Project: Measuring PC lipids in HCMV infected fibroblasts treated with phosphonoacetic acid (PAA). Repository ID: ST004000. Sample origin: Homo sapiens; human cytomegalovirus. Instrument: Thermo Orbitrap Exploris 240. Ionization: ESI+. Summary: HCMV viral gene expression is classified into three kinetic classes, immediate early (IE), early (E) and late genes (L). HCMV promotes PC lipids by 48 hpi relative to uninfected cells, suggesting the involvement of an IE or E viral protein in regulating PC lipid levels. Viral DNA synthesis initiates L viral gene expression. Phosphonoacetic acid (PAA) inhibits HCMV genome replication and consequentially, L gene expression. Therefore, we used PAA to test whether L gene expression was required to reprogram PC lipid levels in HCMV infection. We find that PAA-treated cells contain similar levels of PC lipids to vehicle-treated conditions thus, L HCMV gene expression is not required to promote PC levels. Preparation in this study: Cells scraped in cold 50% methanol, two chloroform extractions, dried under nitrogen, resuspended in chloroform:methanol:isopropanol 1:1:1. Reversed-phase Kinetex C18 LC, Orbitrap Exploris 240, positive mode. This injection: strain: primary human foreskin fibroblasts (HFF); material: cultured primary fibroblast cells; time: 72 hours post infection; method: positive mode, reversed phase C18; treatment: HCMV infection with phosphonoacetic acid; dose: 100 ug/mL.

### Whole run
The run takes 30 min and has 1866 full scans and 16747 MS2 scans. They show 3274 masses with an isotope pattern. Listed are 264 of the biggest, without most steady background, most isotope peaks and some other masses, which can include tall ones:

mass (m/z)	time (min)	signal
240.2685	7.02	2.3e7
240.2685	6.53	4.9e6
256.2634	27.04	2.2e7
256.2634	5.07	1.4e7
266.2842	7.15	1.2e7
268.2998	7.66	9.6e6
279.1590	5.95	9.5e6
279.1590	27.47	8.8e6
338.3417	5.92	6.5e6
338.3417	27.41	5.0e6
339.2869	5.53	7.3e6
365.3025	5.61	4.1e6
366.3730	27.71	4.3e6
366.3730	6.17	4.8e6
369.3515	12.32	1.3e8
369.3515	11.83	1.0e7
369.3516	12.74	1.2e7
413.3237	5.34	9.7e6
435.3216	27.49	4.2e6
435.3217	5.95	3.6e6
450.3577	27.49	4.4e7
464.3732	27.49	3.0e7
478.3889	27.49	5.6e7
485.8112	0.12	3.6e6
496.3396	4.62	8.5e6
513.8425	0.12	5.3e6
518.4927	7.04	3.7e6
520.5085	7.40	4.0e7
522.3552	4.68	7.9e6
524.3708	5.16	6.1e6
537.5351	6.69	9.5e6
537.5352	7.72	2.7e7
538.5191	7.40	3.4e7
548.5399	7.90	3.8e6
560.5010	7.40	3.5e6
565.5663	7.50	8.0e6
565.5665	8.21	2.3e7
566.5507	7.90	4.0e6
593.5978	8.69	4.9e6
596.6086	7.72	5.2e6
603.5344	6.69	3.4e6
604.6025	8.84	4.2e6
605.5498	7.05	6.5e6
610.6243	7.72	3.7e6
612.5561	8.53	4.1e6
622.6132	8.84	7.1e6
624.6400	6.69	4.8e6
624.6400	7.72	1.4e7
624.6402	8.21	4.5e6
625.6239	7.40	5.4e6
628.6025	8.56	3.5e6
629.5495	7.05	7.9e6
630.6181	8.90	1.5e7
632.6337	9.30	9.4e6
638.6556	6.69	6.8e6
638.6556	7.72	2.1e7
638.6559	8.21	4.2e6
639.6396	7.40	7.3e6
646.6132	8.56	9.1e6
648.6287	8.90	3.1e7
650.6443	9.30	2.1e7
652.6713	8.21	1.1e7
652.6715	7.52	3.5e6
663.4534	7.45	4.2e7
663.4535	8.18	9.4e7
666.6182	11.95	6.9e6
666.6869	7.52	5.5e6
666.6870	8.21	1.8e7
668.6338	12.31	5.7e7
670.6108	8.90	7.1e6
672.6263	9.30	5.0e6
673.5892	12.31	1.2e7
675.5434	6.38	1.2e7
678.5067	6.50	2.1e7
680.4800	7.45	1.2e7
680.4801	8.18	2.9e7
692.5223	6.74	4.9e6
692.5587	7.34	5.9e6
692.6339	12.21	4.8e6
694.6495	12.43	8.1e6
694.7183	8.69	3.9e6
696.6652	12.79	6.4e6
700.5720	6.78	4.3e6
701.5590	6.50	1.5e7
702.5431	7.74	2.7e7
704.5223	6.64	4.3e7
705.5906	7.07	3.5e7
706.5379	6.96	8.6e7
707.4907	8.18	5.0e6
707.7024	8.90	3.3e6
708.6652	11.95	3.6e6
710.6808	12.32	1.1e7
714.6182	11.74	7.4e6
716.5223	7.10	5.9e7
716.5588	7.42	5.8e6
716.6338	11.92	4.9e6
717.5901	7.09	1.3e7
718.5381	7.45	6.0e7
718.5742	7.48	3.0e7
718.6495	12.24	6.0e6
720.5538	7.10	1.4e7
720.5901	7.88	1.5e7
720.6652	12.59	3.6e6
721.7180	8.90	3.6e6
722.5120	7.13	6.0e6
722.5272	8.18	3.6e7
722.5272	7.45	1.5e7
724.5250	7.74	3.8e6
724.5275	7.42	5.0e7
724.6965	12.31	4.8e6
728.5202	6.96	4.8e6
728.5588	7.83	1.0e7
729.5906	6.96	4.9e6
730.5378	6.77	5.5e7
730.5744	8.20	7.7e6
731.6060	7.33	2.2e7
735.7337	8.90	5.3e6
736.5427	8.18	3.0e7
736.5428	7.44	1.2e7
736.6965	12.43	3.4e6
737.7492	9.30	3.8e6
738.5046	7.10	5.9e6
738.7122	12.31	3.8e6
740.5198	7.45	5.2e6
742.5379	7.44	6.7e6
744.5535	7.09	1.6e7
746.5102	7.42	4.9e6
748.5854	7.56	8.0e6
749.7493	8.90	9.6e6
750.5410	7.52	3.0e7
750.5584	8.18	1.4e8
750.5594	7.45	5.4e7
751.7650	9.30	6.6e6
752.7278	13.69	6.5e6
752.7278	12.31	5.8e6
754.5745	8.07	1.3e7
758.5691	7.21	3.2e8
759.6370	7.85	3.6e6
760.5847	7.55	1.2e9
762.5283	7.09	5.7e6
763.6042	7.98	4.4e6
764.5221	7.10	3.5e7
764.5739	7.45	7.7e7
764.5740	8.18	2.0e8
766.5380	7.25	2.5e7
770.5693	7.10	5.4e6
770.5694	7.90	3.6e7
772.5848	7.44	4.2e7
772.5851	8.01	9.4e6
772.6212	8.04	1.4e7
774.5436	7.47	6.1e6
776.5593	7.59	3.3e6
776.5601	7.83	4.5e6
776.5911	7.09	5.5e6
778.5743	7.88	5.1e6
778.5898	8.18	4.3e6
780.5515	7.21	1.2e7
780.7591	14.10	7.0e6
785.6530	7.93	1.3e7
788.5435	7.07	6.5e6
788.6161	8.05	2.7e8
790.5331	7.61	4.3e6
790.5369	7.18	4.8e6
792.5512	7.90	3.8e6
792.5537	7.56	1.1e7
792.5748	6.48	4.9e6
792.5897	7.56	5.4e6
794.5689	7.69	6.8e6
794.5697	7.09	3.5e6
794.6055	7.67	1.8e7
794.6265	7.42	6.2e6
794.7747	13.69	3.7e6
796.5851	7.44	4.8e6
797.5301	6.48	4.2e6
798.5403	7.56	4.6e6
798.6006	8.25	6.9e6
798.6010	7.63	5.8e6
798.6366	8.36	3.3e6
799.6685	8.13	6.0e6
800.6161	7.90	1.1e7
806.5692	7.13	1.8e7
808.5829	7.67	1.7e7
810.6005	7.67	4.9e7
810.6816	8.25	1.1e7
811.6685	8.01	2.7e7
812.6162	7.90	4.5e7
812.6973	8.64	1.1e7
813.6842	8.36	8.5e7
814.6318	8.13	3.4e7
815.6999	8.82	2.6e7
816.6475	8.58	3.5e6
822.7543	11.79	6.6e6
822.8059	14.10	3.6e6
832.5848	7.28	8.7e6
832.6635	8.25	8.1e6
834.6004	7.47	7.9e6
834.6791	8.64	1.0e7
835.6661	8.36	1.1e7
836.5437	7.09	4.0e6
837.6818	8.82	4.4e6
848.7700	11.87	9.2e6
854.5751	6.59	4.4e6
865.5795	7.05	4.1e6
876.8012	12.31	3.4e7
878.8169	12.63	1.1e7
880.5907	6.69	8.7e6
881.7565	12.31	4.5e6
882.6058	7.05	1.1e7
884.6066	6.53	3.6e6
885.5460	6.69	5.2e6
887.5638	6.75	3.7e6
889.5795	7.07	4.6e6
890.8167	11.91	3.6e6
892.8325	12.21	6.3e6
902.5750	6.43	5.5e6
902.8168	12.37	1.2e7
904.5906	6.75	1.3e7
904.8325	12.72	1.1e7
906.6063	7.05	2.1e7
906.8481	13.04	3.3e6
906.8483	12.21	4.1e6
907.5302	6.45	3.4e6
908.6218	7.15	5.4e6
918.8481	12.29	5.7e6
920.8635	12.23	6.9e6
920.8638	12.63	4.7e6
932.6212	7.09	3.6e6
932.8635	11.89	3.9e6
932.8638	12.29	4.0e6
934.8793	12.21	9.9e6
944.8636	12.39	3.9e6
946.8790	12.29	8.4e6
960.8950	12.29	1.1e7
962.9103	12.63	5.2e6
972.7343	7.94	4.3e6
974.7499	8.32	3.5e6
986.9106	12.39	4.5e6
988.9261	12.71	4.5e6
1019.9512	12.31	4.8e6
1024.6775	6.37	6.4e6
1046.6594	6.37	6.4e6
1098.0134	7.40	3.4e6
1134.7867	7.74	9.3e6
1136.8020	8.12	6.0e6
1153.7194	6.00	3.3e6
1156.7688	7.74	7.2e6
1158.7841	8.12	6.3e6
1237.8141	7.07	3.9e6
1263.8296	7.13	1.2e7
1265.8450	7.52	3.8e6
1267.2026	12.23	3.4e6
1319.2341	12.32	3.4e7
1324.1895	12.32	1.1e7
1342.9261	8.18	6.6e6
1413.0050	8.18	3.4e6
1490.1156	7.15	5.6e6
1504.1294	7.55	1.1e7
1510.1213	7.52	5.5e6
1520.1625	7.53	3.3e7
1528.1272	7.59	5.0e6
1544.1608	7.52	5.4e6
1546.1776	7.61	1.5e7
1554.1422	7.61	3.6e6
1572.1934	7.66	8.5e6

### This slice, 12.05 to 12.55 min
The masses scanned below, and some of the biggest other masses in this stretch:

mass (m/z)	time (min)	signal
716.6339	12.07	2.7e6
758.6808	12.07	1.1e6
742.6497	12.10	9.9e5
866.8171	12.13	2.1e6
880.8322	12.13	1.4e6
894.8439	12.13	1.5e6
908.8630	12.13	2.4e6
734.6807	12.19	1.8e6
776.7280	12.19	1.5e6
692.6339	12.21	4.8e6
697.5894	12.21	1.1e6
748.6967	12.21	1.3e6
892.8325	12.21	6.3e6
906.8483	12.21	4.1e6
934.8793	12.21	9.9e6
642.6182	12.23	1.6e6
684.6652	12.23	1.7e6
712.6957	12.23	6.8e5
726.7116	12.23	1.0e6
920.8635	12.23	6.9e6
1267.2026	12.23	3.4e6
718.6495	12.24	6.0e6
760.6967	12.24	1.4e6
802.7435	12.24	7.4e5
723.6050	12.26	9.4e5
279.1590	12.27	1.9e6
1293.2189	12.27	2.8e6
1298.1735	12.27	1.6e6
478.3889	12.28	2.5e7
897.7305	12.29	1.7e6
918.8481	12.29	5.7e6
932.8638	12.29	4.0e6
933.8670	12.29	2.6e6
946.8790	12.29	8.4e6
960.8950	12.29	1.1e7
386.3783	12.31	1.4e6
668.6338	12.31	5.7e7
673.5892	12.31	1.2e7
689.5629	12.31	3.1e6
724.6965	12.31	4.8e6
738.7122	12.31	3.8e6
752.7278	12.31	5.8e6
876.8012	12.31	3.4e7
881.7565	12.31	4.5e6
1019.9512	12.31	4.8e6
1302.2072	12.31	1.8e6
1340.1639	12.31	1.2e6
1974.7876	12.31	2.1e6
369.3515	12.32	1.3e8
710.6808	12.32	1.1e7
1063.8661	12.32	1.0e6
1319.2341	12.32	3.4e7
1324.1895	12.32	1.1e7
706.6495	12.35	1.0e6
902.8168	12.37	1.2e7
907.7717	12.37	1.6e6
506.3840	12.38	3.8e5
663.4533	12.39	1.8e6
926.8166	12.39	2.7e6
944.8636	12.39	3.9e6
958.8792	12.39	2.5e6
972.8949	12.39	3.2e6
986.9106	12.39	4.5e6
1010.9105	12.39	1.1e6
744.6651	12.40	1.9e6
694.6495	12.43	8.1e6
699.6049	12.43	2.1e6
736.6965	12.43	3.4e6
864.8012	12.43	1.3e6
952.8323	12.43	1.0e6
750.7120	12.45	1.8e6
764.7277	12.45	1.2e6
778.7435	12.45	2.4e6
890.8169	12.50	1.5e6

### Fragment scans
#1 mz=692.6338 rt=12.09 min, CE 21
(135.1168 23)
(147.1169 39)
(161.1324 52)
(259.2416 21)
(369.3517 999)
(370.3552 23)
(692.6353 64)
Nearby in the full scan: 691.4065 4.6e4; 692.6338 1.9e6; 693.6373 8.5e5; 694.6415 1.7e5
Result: Level 3: CE 20:3 | C47H78O2 | [M+NH4]+.
Assigned peaks: m/z 692.6353 C47H82NO2+ precursor; m/z 369.3517 C27H45+; m/z 161.1324 C12H17+

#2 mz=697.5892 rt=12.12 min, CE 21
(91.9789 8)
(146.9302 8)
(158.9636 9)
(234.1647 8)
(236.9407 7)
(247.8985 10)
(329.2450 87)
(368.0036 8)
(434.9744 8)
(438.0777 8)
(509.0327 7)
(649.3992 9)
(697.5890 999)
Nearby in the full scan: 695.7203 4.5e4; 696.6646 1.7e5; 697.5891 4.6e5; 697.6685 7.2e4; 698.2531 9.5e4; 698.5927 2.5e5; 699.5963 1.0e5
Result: Comes out with scan 1, and the two masses fit one molecule, C47H78O2, as [M+NH4]+ there and [M+Na]+ here. Probably CE 20:3, C47H78O2, as [M+Na]+. This ion alone may not settle the call. (p = 0.85).
Assigned peaks: m/z 697.5890 C47H78NaO2+ precursor; m/z 329.2450 C20H34NaO2+

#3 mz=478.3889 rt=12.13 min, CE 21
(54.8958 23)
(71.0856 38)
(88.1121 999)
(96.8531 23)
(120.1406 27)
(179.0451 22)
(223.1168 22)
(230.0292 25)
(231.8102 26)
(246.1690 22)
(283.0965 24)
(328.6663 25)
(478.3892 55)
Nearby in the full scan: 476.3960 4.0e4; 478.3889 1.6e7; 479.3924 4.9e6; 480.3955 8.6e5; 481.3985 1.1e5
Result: Best ion formula, uncertain: C29H52NO4+. (p = 0.79). Likely class: Steroids and steroid derivatives.
Assigned peaks: m/z 478.3892 C29H52NO4+ precursor; m/z 88.1121 C5H14N+

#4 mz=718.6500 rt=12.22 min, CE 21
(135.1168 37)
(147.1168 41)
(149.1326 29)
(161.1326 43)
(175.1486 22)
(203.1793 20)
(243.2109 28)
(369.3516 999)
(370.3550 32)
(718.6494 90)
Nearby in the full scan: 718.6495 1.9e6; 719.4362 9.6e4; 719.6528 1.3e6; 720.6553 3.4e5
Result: Fragments are those of a cholesteryl ester. Mass fits CE 22:4, C49H80O2, as [M+NH4]+. The chain is known only by its carbons and double bonds.
Assigned peaks: m/z 718.6494 C49H84NO2+ precursor; m/z 369.3516 C27H45+; m/z 161.1326 C12H17+; m/z 147.1168 C11H15+

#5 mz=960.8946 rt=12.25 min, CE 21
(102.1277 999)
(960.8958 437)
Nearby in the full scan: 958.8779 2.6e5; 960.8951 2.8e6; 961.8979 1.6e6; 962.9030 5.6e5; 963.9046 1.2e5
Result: Best ion formula, uncertain: C61H118NO6+. (p = 0.72)

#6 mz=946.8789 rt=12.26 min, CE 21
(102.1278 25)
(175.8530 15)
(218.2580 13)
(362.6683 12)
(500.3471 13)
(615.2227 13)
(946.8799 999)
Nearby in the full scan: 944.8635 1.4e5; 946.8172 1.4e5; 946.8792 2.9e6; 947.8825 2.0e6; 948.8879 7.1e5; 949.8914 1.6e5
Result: Best ion formula, uncertain: C60H116NO6+. A better scan would help confirm this.

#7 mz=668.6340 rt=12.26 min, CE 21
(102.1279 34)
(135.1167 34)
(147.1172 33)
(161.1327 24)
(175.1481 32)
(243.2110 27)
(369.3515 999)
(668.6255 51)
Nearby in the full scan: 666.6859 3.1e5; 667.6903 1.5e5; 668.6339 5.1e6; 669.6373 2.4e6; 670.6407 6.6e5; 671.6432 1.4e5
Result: Fragments are those of a cholesteryl ester. Mass fits CE 18:1, C45H78O2, as [M+NH4]+.
Assigned peaks: m/z 369.3515 C27H45+

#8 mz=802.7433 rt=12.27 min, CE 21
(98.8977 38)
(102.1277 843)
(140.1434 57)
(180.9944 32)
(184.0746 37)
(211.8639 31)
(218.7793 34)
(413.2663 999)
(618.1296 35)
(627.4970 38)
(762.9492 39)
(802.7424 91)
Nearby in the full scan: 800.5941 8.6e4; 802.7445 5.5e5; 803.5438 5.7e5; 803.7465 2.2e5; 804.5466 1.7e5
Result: No confident formula. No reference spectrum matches.

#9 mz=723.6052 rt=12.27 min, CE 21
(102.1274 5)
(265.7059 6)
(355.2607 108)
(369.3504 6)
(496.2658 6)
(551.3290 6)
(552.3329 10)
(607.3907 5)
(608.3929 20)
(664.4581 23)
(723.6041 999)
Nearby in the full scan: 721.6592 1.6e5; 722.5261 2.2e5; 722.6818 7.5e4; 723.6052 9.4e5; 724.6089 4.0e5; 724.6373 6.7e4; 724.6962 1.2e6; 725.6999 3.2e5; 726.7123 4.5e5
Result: Appears at about the same time as scan 4, and together they fit one molecule, C49H80O2, as [M+NH4]+ there and [M+Na]+ here. Probably CE 22:4, C49H80O2, as [M+Na]+. (p = 0.73).
Assigned peaks: m/z 723.6041 C49H80NaO2+ precursor; m/z 369.3504 C27H45+; m/z 355.2607 C22H36NaO2+

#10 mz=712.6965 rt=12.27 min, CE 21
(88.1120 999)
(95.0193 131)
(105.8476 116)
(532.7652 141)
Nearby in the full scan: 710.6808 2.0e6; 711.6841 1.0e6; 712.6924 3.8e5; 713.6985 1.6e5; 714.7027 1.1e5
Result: Best ion formula, uncertain: C48H90NO2+. (p = 0.66)

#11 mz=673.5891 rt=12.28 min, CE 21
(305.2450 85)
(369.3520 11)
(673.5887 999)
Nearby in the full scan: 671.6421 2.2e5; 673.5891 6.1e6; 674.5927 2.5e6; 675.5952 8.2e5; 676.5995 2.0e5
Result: Elutes with scan 7, and the two masses fit one molecule, C45H78O2, as [M+NH4]+ there and [M+Na]+ here. A weak lead: CE 18:1, C45H78O2, [M+Na]+. (p = 0.54).
Assigned peaks: m/z 673.5887 C45H78NaO2+ precursor; m/z 369.3520 C27H45+; m/z 305.2450 C18H34NaO2+

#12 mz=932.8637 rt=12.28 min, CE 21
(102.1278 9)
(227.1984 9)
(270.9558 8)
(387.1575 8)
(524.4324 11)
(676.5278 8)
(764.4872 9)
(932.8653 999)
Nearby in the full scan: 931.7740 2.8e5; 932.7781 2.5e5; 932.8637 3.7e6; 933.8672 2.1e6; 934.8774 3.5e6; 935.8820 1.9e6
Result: Best ion formula, uncertain: C59H114NO6+. A better scan would help confirm this.

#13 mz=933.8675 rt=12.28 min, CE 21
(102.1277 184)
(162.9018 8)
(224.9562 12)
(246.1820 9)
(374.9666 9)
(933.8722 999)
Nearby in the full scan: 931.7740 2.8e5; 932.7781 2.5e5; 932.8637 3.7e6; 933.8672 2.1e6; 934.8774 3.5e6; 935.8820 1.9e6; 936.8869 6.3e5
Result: Best ion formula, uncertain: C59H114NO6+. The selected precursor is its M+1 isotope peak. (p = 0.83)

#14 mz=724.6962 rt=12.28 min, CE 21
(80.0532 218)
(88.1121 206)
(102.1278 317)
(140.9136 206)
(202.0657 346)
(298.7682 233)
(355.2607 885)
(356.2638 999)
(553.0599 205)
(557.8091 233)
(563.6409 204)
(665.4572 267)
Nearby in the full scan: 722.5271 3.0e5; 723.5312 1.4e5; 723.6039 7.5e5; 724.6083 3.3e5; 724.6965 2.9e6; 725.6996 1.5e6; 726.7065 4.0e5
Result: Best ion formula, uncertain: C49H90NO2+. A better scan would help confirm this.

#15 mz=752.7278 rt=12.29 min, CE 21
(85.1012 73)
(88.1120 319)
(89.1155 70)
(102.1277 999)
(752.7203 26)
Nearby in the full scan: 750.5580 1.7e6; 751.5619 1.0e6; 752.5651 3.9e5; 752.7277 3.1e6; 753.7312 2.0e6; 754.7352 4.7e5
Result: Best ion formula, uncertain: C51H94NO2+. (p = 0.84).
Assigned peaks: m/z 752.7203 C51H94NO2+ precursor; m/z 85.1012 C6H13+

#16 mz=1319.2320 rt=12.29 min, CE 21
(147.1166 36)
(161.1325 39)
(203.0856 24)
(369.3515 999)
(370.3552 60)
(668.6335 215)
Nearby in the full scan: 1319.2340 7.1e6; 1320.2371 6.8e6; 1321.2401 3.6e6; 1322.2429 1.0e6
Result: Appears at about the same time as scan 7, and together they fit one molecule, C45H78O2, as [M+NH4]+ there and [2M+NH4]+ here. A weak lead: CE 18:1, C45H78O2, [2M+NH4]+. This ion alone may not settle the call. (p = 0.55).
Assigned peaks: m/z 369.3515 C27H45+

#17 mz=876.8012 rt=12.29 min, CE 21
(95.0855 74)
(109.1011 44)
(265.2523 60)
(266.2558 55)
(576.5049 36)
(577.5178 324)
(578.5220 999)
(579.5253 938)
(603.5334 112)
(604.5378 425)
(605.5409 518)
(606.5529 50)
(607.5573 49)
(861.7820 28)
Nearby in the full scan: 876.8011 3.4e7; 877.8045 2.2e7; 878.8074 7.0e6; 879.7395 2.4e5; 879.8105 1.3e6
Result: Level 3: TG 52:2 | C55H102O6 | [M+NH4]+.
Assigned peaks: m/z 603.5334 C39H71O4+; m/z 577.5178 C37H69O4+; m/z 265.2523 C18H33O+; m/z 109.1011 C8H13+; m/z 95.0855 C7H11+

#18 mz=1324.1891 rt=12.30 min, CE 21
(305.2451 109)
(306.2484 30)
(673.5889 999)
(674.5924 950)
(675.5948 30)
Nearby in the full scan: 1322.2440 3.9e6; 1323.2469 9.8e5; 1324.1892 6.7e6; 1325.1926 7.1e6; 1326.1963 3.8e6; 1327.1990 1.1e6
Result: Appears at about the same time as scan 7, and together they fit one molecule, C45H78O2, as [M+NH4]+ there and [2M+Na]+ here. The ion is then C90H156NaO4+.

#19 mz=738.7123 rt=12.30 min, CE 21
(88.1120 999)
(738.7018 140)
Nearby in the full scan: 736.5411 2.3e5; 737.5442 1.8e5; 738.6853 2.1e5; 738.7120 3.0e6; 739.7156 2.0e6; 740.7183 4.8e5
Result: Candidate ion formulas, none certain: C50H92NO2+, score 0.79. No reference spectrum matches.

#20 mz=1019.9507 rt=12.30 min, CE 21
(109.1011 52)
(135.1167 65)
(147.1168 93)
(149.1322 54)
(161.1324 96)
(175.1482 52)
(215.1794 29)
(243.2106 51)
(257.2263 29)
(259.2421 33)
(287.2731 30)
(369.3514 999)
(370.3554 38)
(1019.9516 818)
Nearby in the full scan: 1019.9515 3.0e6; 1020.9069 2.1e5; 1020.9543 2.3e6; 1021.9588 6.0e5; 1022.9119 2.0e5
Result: No confident formula. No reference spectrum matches.

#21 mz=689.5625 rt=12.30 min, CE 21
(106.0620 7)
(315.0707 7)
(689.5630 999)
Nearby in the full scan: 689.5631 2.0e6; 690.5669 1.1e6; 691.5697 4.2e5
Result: Comes out with scan 7, and the two masses fit one molecule, C45H78O2, as [M+NH4]+ there and [M+K]+ here. That would make the ion C45H78KO2+.

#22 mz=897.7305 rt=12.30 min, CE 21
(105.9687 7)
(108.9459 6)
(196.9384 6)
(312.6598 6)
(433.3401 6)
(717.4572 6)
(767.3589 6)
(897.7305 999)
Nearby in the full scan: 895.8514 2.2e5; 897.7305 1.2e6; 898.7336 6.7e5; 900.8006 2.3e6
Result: Appears at about the same time as scan 17, and the two masses fit one molecule, C55H102O6, as [M+NH4]+ there and [M+K]+ here. That would make the ion C55H102KO6+.

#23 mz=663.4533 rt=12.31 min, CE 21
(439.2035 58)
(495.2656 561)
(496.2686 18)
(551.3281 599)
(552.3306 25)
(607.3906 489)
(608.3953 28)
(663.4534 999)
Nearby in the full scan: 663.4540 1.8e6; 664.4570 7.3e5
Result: [M+H]+ of C42H63O4P, probably Tris(2,4-di-tert-butylphenyl)phosphate, CC(C)(C)c1ccc(OP(=O)(Oc2ccc(C(C)(C)C)cc2C(C)(C)C)Oc2ccc(C(C)(C)C)cc2C(C)(C)C)c(C(C)(C)C)c1. (p = 0.81). Likely class: Organic phosphoric acids and derivatives.
Ranked candidates for C42H63O4P [M+H]+: Tris(2,4-di-tert-butylphenyl)phosphate, CC(C)(C)c1ccc(OP(=O)(Oc2ccc(C(C)(C)C)cc2C(C)(C)C)Oc2ccc(C(C)(C)C)cc2C(C)(C)C)c(C(C)(C)C)c1: 0.81; something else: 0.19
Assigned peaks: m/z 663.4534 C42H64O4P+ precursor; m/z 607.3906 C38H56O4P+ (loss of C4H8); m/z 551.3281 C34H48O4P+; m/z 495.2656 C30H40O4P+; m/z 439.2035 C26H32O4P+

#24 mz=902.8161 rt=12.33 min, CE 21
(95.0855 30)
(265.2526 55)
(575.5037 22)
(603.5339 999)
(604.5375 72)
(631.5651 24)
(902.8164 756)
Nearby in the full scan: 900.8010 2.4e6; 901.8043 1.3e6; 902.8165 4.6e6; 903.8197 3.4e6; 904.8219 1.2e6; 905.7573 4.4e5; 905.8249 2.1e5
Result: Level 3: TG 54:3 | C57H104O6 | [M+NH4]+.
Assigned peaks: m/z 902.8164 C57H108NO6+ precursor; m/z 603.5339 C39H71O4+; m/z 265.2526 C18H33O+

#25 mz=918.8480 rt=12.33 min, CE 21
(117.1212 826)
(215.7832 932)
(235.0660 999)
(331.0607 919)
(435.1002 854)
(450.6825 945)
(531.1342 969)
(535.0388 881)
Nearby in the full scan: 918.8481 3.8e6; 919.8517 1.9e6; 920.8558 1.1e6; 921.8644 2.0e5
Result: Best ion formula, uncertain: C58H112NO6+. Much of the strong signal is not assigned to this ion.

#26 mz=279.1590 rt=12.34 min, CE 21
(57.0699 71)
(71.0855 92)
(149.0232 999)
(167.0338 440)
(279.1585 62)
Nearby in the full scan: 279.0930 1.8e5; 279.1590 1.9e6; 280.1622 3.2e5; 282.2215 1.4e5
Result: Tentatively MEHP, CCCCC(CC)COC(=O)c1ccccc1C(=O)O (C16H22O4, [M+H]+). (p = 0.67).
Ranked candidates for C16H22O4 [M+H]+: MEHP, CCCCC(CC)COC(=O)c1ccccc1C(=O)O: 0.67; Octyl hydrogen phthalate, CCCCCCCCOC(=O)c1ccccc1C(=O)O: 0.04; something else: 0.29
Assigned peaks: m/z 279.1585 C16H23O4+ precursor; m/z 167.0338 C8H7O4+; m/z 149.0232 C8H5O3+; m/z 71.0855 C5H11+; m/z 57.0699 C4H9+

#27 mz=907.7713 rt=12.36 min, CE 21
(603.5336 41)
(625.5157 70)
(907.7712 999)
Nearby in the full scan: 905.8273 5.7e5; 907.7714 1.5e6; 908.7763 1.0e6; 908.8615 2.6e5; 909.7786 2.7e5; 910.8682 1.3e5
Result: Elutes with scan 24, and together they fit one molecule, C57H104O6, as [M+NH4]+ there and [M+Na]+ here. That would make the ion C57H104NaO6+.
Assigned peaks: m/z 907.7712 C57H104NaO6+ precursor; m/z 625.5157 C39H70NaO4+

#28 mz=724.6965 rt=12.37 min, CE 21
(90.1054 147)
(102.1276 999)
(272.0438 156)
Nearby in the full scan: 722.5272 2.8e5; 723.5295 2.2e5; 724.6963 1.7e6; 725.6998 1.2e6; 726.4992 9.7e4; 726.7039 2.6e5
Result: Best ion formula, uncertain: C49H90NO2+. (p = 0.71)

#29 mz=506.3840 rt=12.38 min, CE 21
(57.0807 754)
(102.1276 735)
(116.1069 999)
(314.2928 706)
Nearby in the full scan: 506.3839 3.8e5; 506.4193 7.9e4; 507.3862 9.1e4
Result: Best ion formula, uncertain: C30H52NO5+. A better scan would help confirm this. (p = 0.73).
Assigned peaks: m/z 116.1069 C6H14NO+; m/z 102.1276 C6H16N+

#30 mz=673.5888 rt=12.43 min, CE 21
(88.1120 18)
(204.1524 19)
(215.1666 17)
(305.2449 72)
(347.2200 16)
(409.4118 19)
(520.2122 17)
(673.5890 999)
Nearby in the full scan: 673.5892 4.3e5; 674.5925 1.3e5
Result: Elutes with scan 7, and the two masses fit one molecule, C45H78O2, as [M+NH4]+ there and [M+Na]+ here. That would make the ion C45H78NaO2+.

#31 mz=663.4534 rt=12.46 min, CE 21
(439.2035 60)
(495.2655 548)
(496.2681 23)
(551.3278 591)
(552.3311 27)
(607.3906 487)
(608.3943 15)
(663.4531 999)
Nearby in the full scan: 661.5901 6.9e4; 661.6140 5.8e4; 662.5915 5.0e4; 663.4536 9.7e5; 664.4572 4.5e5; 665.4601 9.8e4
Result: [M+H]+ of C42H63O4P, probably Tris(2,4-di-tert-butylphenyl)phosphate, CC(C)(C)c1ccc(OP(=O)(Oc2ccc(C(C)(C)C)cc2C(C)(C)C)Oc2ccc(C(C)(C)C)cc2C(C)(C)C)c(C(C)(C)C)c1. (p = 0.81). Likely class: Organic phosphoric acids and derivatives.
Ranked candidates for C42H63O4P [M+H]+: Tris(2,4-di-tert-butylphenyl)phosphate, CC(C)(C)c1ccc(OP(=O)(Oc2ccc(C(C)(C)C)cc2C(C)(C)C)Oc2ccc(C(C)(C)C)cc2C(C)(C)C)c(C(C)(C)C)c1: 0.81; something else: 0.19
Assigned peaks: m/z 663.4531 C42H64O4P+ precursor; m/z 607.3906 C38H56O4P+ (loss of C4H8); m/z 551.3278 C34H48O4P+; m/z 495.2655 C30H40O4P+; m/z 439.2035 C26H32O4P+

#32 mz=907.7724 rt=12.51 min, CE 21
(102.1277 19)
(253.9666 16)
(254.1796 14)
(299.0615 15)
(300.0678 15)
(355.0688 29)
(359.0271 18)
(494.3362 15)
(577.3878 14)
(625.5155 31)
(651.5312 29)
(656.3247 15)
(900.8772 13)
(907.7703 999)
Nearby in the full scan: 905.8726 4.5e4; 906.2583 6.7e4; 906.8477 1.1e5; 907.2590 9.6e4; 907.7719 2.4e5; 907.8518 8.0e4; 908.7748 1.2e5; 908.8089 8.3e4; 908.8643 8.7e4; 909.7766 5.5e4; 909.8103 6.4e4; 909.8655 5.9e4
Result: Comes out with scan 24, and together they fit one molecule, C57H104O6, as [M+NH4]+ there and [M+Na]+ here. That would make the ion C57H104NaO6+.

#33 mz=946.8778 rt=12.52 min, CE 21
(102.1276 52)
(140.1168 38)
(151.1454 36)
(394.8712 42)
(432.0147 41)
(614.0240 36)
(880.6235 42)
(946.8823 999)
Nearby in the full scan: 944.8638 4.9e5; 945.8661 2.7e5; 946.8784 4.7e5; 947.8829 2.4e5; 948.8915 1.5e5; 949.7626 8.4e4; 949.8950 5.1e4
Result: Best ion formula, uncertain: C60H116NO6+. A better scan would help confirm this.

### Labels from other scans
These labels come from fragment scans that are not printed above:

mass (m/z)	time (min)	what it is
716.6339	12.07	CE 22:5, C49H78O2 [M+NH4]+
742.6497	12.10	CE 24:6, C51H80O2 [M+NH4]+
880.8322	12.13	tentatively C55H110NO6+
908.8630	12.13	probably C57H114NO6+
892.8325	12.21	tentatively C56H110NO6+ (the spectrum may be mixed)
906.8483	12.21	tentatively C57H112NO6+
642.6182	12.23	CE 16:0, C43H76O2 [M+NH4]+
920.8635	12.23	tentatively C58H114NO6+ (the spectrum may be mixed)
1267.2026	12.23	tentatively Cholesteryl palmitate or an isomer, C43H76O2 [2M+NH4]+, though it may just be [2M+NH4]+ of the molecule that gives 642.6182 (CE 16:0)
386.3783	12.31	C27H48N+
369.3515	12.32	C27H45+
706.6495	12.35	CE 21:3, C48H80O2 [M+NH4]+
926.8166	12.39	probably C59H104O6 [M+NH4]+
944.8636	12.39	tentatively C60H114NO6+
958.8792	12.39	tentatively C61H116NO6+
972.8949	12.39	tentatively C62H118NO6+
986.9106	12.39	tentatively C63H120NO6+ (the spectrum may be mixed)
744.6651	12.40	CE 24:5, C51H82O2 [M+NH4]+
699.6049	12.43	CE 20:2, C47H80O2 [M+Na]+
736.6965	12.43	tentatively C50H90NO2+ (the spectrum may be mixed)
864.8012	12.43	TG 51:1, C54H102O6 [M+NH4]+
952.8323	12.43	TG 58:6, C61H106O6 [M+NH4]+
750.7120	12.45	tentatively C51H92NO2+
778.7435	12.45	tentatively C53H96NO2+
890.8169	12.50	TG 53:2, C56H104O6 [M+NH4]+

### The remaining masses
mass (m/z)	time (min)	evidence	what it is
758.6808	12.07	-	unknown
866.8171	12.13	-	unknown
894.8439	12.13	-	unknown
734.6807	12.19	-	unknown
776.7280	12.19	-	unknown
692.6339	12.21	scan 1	CE 20:3, C47H78O2 [M+NH4]+
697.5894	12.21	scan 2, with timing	probably [M+Na]+ of the molecule that gives 692.6339 (CE 20:3)
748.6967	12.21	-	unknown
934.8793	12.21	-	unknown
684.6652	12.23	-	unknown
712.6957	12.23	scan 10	tentatively C48H90NO2+
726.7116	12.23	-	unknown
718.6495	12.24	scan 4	CE 22:4, C49H80O2 [M+NH4]+
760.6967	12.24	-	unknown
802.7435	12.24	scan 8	unknown
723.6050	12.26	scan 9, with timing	probably [M+Na]+ of the molecule that gives 718.6495 (CE 22:4)
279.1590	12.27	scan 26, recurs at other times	tentatively MEHP, C16H22O4 [M+H]+, usually a lab contaminant (perhaps background, or a peak's tail)
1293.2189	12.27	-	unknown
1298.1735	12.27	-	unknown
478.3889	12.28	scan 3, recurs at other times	tentatively C29H52NO4+ (perhaps background, or a peak's tail)
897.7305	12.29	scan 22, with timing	probably [M+K]+ of the molecule that gives 876.8012 (TG 52:2)
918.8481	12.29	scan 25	tentatively C58H112NO6+ (the spectrum may be mixed)
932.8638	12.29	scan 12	tentatively C59H114NO6+
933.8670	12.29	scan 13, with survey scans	probably an isotope peak of 932.8638
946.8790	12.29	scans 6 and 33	tentatively C60H116NO6+
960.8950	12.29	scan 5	tentatively C61H118NO6+
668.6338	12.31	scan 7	CE 18:1, C45H78O2 [M+NH4]+
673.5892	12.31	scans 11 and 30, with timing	probably [M+Na]+ of the molecule that gives 668.6338 (CE 18:1)
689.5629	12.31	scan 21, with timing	probably [M+K]+ of the molecule that gives 668.6338 (CE 18:1)
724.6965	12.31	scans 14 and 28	tentatively C49H90NO2+
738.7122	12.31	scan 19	unknown
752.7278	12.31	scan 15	tentatively C51H94NO2+
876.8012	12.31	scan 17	TG 52:2, C55H102O6 [M+NH4]+
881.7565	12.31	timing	probably [M+Na]+ of the molecule that gives 876.8012 (TG 52:2)
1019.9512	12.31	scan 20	unknown
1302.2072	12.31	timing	probably [2M+H]+ of the molecule that gives 668.6338 (CE 18:1)
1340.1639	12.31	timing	probably [2M+K]+ of the molecule that gives 668.6338 (CE 18:1)
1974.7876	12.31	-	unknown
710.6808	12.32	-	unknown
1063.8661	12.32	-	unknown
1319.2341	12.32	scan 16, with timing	probably [2M+NH4]+ of the molecule that gives 668.6338 (CE 18:1)
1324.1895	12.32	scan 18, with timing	probably [2M+Na]+ of the molecule that gives 668.6338 (CE 18:1)
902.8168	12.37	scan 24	TG 54:3, C57H104O6 [M+NH4]+
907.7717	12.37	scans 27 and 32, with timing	probably [M+Na]+ of the molecule that gives 902.8168 (TG 54:3)
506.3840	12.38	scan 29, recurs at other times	tentatively C30H52NO5+ (perhaps background, or a peak's tail)
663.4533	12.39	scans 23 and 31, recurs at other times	likely Tris(2,4-di-tert-butylphenyl)phosphate, C42H63O4P [M+H]+, usually a lab contaminant (perhaps background, or a peak's tail)
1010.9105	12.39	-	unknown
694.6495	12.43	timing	probably [M+NH4]+ of the molecule that gives 699.6049 (CE 20:2)
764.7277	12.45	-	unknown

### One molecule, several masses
- At 12.21 min, 2 masses probably come from one molecule, CE 20:3 (C47H78O2): 692.6339 [M+NH4]+ and 697.5894 [M+Na]+.
- At 12.24 min, 2 masses probably come from one molecule, CE 22:4 (C49H80O2): 718.6495 [M+NH4]+ and 723.6050 [M+Na]+.
- At 12.31 min, 7 masses probably come from one molecule, CE 18:1 (C45H78O2): 668.6338 [M+NH4]+, 673.5892 [M+Na]+, 689.5629 [M+K]+, 1302.2072 [2M+H]+, 1324.1895 [2M+Na]+, 1319.2341 [2M+NH4]+ and 1340.1639 [2M+K]+.
- At 12.31 min, 3 masses probably come from one molecule, TG 52:2 (C55H102O6): 876.8012 [M+NH4]+, 881.7565 [M+Na]+ and 897.7305 [M+K]+.
- At 12.37 min, 2 masses probably come from one molecule, TG 54:3 (C57H104O6): 902.8168 [M+NH4]+ and 907.7717 [M+Na]+.
- At 12.43 min, 2 masses probably come from one molecule, CE 20:2 (C47H80O2): 699.6049 [M+Na]+ and 694.6495 [M+NH4]+.